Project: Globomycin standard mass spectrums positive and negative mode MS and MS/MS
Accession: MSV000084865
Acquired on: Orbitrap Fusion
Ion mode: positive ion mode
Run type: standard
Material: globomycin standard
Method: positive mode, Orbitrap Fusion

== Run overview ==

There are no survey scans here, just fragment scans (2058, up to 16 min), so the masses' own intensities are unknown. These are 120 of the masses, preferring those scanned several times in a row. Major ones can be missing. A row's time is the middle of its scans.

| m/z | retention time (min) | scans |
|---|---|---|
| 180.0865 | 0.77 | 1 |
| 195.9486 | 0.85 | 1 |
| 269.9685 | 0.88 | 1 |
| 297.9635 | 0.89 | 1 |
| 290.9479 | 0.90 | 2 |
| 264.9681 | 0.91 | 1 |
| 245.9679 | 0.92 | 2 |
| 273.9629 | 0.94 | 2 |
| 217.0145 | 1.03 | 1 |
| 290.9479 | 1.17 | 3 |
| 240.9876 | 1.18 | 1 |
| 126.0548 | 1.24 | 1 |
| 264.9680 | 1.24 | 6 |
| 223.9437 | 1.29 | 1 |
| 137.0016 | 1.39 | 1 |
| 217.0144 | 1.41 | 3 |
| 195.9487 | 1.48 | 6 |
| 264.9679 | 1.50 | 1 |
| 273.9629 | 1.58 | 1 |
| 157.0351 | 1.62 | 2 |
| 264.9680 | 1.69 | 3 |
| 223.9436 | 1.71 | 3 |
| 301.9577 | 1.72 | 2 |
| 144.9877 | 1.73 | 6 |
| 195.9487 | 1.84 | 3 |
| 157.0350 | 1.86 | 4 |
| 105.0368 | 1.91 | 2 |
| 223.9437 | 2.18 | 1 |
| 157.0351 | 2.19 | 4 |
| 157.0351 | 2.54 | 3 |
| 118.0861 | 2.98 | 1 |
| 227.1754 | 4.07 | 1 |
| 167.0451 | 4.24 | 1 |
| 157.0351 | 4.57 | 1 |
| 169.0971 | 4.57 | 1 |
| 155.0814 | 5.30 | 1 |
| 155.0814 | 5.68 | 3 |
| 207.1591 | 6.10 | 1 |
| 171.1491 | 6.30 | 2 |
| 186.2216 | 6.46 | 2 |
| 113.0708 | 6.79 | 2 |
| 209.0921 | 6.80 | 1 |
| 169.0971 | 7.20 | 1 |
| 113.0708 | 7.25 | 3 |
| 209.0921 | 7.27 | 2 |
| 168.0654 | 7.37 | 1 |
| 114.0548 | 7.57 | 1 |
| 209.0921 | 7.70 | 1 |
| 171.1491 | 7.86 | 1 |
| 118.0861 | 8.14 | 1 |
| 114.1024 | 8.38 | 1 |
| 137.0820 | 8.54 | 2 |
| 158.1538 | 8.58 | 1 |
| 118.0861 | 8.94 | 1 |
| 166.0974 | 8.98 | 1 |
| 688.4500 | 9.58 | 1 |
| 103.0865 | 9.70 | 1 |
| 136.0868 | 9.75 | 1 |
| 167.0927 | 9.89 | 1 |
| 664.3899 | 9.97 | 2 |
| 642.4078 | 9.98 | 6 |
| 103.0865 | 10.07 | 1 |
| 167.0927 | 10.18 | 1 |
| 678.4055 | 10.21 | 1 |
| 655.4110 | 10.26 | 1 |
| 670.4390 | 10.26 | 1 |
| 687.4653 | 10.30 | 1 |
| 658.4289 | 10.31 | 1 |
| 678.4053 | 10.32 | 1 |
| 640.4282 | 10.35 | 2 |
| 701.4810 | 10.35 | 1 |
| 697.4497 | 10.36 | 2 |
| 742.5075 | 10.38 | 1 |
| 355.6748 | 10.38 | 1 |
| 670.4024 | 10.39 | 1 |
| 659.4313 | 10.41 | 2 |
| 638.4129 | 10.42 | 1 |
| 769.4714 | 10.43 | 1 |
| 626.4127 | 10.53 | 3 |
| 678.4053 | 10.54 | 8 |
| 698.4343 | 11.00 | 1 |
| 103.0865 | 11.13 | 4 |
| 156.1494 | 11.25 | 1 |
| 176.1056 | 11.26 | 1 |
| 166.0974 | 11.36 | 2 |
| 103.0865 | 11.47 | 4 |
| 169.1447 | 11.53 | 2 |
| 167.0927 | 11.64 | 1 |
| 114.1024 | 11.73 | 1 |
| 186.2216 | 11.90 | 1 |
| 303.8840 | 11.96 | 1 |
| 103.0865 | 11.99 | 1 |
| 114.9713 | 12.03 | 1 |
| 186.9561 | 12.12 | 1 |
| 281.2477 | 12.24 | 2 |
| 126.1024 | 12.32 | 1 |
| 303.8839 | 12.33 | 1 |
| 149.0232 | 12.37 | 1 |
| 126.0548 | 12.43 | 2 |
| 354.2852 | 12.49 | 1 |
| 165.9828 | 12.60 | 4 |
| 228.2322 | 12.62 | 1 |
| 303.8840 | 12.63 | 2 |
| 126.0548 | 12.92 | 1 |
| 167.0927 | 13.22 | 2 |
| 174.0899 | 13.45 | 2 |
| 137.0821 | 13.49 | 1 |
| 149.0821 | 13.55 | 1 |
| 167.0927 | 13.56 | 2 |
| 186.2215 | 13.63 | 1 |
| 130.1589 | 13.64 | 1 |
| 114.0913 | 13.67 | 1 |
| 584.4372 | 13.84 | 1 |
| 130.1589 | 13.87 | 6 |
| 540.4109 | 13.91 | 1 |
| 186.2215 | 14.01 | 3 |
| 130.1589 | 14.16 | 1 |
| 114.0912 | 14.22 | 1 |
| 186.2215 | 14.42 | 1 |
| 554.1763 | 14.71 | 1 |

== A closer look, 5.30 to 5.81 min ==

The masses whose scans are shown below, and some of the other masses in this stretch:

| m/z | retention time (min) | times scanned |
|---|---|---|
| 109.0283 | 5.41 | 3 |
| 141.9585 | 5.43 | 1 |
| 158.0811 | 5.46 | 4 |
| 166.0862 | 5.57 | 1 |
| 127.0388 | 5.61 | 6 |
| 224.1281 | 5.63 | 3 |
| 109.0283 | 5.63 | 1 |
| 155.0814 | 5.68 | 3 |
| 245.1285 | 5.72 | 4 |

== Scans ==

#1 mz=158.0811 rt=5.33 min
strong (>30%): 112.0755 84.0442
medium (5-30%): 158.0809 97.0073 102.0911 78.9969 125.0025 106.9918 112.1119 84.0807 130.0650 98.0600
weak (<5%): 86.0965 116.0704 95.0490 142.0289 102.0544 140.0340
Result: Composition C7H12NO3+; not identified further.
Peak formulas, by exact mass:
84.0442 = C4H6NO+ loss of C3H6O2
84.0807 = C5H10N+ loss of C2H2O3
86.0965 = C5H12N+ loss of C2O3
98.0600 = C5H8NO+ loss of C2H4O2
102.0911 = C5H12NO+ loss of C2O2
112.0755 = C6H10NO+ loss of CH2O2
116.0704 = C5H10NO2+ loss of C2H2O
158.0809 = precursor

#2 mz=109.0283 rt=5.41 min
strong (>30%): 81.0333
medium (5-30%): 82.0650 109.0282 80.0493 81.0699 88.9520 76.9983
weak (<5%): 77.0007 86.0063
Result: Composition C6H5O2+; not identified further. This scan alone may not settle the call.
Peak formulas, by exact mass:
81.0333 = C5H5O+ loss of CO
109.0282 = precursor

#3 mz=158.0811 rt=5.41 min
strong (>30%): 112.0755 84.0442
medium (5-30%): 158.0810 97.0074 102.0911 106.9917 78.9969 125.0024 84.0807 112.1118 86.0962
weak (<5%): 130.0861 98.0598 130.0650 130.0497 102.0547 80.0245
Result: Composition C7H12NO3+; not identified further.
Ranked candidates:
2-(ethylamino)pentanedioic acid, CCNC(CCC(=O)O)C(=O)O as [M+H-H2O]+ 0.10
1-ethyl-5-oxopyrrolidine-2-carboxylic acid, CCN1C(=O)CCC1C(=O)O as [M+H]+ 0.06
something else 0.84
Peak formulas, by exact mass:
84.0442 = C4H6NO+ loss of C3H6O2
84.0807 = C5H10N+ loss of C2H2O3
86.0962 = C5H12N+ loss of C2O3
98.0598 = C5H8NO+ loss of C2H4O2
102.0911 = C5H12NO+ loss of C2O2
112.0755 = C6H10NO+ loss of CH2O2
130.0861 = C6H12NO2+ loss of CO
158.0810 = precursor

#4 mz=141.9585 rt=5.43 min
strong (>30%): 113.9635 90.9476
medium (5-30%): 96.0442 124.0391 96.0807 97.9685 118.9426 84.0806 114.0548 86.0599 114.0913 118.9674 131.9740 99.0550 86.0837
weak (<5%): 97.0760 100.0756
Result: Precursor loses CO to 113.9635, CO2 to 97.9685.

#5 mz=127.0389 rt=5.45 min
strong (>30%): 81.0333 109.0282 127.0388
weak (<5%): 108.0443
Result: Composition C6H7O3+; not identified further.
Peak formulas, by exact mass:
81.0333 = C5H5O+ loss of CH2O2
109.0282 = C6H5O2+ loss of H2O
127.0388 = precursor

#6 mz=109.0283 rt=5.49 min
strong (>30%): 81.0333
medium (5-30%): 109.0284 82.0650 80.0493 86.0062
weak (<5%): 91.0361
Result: Composition C6H5O2+; not identified further.
Peak formulas, by exact mass:
81.0333 = C5H5O+ loss of CO
109.0284 = precursor

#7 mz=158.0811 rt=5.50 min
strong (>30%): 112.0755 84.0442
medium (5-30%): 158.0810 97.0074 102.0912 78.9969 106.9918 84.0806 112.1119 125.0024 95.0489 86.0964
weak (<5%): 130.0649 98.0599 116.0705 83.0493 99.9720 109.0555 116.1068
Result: Composition C7H12NO3+; not identified further.
Ranked candidates:
2-(ethylamino)pentanedioic acid, CCNC(CCC(=O)O)C(=O)O as [M+H-H2O]+ 0.10
1-ethyl-5-oxopyrrolidine-2-carboxylic acid, CCN1C(=O)CCC1C(=O)O as [M+H]+ 0.06
something else 0.84
Peak formulas, by exact mass:
84.0442 = C4H6NO+ loss of C3H6O2
84.0806 = C5H10N+ loss of C2H2O3
86.0964 = C5H12N+ loss of C2O3
95.0489 = C6H7O+ loss of CH5NO2
98.0599 = C5H8NO+ loss of C2H4O2
102.0912 = C5H12NO+ loss of C2O2
112.0755 = C6H10NO+ loss of CH2O2
116.0705 = C5H10NO2+ loss of C2H2O
158.0810 = precursor

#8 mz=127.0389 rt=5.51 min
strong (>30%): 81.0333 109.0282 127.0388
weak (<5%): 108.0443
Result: Composition C6H7O3+; not identified further.
Peak formulas, by exact mass:
81.0333 = C5H5O+ loss of CH2O2
109.0282 = C6H5O2+ loss of H2O
127.0388 = precursor

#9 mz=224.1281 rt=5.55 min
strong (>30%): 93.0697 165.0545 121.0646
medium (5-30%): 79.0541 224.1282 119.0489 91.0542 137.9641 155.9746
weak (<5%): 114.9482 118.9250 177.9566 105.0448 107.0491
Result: Composition C12H18NO3+; not identified further.
Ranked candidates for C12H18NO3 [M]+:
tyrosine betaine, C[N+](C)(C)C(Cc1ccc(O)cc1)C(=O)O 0.10
C[N+](C)(C)CC(OC(=O)O)c1ccccc1 (in silico) 0.05
something else 0.85
Peak formulas, by exact mass:
79.0541 = C6H7+ loss of C6H11NO3
91.0542 = C7H7+ loss of C5H11NO3
93.0697 = C7H9+ loss of C5H9NO3
119.0489 = C8H7O+ loss of C4H11NO2
121.0646 = C8H9O+ loss of C4H9NO2
165.0545 = C9H9O3+ loss of C3H9N
224.1282 = precursor

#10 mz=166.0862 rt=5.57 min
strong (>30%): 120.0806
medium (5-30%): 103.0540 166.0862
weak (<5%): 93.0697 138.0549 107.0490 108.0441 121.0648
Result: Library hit: Phenylalanine; C9H11NO2; [M+H]+; NC(Cc1ccccc1)C(=O)O.
Peak formulas, by exact mass:
93.0697 = C7H9+ loss of C2H3NO2
103.0540 = C8H7+ loss of CH5NO2
107.0490 = C7H7O+ loss of C2H5NO
120.0806 = C8H10N+ loss of CH2O2
166.0862 = precursor

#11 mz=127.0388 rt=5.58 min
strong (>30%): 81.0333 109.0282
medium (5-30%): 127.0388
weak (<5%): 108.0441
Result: Composition C6H7O3+; not identified further.
Peak formulas, by exact mass:
81.0333 = C5H5O+ loss of CH2O2
109.0282 = C6H5O2+ loss of H2O
127.0388 = precursor

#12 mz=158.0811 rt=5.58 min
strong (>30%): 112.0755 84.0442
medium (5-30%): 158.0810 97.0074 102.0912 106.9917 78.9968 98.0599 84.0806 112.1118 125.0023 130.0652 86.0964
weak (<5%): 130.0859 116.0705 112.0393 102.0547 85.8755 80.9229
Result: Composition C7H12NO3+; not identified further.
Ranked candidates:
2-(ethylamino)pentanedioic acid, CCNC(CCC(=O)O)C(=O)O as [M+H-H2O]+ 0.10
1-ethyl-5-oxopyrrolidine-2-carboxylic acid, CCN1C(=O)CCC1C(=O)O as [M+H]+ 0.06
something else 0.84
Peak formulas, by exact mass:
84.0442 = C4H6NO+ loss of C3H6O2
84.0806 = C5H10N+ loss of C2H2O3
86.0964 = C5H12N+ loss of C2O3
98.0599 = C5H8NO+ loss of C2H4O2
102.0912 = C5H12NO+ loss of C2O2
112.0393 = C5H6NO2+ loss of C2H6O
112.0755 = C6H10NO+ loss of CH2O2
116.0705 = C5H10NO2+ loss of C2H2O
130.0859 = C6H12NO2+ loss of CO
158.0810 = precursor

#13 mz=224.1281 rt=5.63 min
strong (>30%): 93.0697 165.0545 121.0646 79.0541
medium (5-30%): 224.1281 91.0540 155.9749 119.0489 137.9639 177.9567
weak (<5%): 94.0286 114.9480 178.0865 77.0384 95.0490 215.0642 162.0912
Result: Composition C12H18NO3+; not identified further.
Ranked candidates for C12H18NO3 [M]+:
tyrosine betaine, C[N+](C)(C)C(Cc1ccc(O)cc1)C(=O)O 0.10
C[N+](C)(C)CC(OC(=O)O)c1ccccc1 (in silico) 0.05
something else 0.85
Peak formulas, by exact mass:
79.0541 = C6H7+ loss of C6H11NO3
91.0540 = C7H7+ loss of C5H11NO3
93.0697 = C7H9+ loss of C5H9NO3
119.0489 = C8H7O+ loss of C4H11NO2
121.0646 = C8H9O+ loss of C4H9NO2
165.0545 = C9H9O3+ loss of C3H9N
224.1281 = precursor

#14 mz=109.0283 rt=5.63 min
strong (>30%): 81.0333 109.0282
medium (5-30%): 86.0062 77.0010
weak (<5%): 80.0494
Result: Composition C6H5O2+; not identified further.
Peak formulas, by exact mass:
81.0333 = C5H5O+ loss of CO
109.0282 = precursor

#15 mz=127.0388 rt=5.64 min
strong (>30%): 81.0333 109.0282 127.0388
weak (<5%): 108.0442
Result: Composition C6H7O3+; not identified further. Class: Phenols.
Peak formulas, by exact mass:
81.0333 = C5H5O+ loss of CH2O2
109.0282 = C6H5O2+ loss of H2O
127.0388 = precursor

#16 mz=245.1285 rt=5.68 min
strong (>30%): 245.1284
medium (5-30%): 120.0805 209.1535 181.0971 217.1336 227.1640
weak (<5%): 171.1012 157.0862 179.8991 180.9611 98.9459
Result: Ion C14H17N2O2+, likely [M+H]+ of C14H16N2O2; structure open.
Ranked candidates for C14H16N2O2 [M+H]+:
cyclo(L-Phe-D-Pro), O=C1NC(Cc2ccccc2)C(=O)N2CCCC12 0.27
CC1C(=O)N2CCCC2C(=O)N1c1ccccc1 0.03
something else 0.70
Peak formulas, by exact mass:
120.0805 = C8H10N+ loss of C6H7NO2
181.0971 = C9H13N2O2+ loss of C5H4
217.1336 = C13H17N2O+ loss of CO
245.1284 = precursor

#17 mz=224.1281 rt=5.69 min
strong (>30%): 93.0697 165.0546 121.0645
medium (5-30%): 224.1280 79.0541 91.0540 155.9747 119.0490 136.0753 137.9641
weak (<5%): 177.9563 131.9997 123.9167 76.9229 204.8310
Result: Composition C12H18NO3+; not identified further.
Ranked candidates for C12H18NO3 [M]+:
tyrosine betaine, C[N+](C)(C)C(Cc1ccc(O)cc1)C(=O)O 0.10
C[N+](C)(C)CC(OC(=O)O)c1ccccc1 (in silico) 0.05
something else 0.85
Peak formulas, by exact mass:
79.0541 = C6H7+ loss of C6H11NO3
91.0540 = C7H7+ loss of C5H11NO3
93.0697 = C7H9+ loss of C5H9NO3
119.0490 = C8H7O+ loss of C4H11NO2
121.0645 = C8H9O+ loss of C4H9NO2
136.0753 = C8H10NO+ loss of C4H8O2
165.0546 = C9H9O3+ loss of C3H9N
224.1280 = precursor

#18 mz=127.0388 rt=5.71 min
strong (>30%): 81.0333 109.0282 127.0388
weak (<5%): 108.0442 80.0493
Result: Composition C6H7O3+; not identified further.
Peak formulas, by exact mass:
81.0333 = C5H5O+ loss of CH2O2
109.0282 = C6H5O2+ loss of H2O
127.0388 = precursor

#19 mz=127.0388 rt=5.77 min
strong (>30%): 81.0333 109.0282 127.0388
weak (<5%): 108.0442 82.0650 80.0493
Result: Composition C6H7O3+; not identified further.
Peak formulas, by exact mass:
81.0333 = C5H5O+ loss of CH2O2
109.0282 = C6H5O2+ loss of H2O
127.0388 = precursor

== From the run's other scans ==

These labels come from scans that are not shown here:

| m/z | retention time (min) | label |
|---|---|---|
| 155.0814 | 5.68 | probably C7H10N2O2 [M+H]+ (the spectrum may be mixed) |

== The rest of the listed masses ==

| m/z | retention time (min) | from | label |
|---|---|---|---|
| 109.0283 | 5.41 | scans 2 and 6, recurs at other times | probably C6H5O2+ (perhaps background, or a peak's tail) |
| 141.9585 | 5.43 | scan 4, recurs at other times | unknown (perhaps background, or a peak's tail) |
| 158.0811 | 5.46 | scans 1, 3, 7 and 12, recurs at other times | C7H12NO3+ (perhaps background, or a peak's tail) |
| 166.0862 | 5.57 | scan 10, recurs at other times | putatively Phenylalanine, C9H11NO2 [M+H]+ (perhaps background, or a peak's tail) |
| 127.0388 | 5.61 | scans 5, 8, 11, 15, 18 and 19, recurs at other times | C6H7O3+ (perhaps background, or a peak's tail) |
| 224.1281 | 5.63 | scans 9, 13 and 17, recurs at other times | C12H18NO3+ (perhaps background, or a peak's tail) |
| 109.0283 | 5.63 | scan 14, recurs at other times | C6H5O2+ (perhaps background, or a peak's tail) |
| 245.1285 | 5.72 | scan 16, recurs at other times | probably C14H16N2O2 [M+H]+ (perhaps background, or a peak's tail) |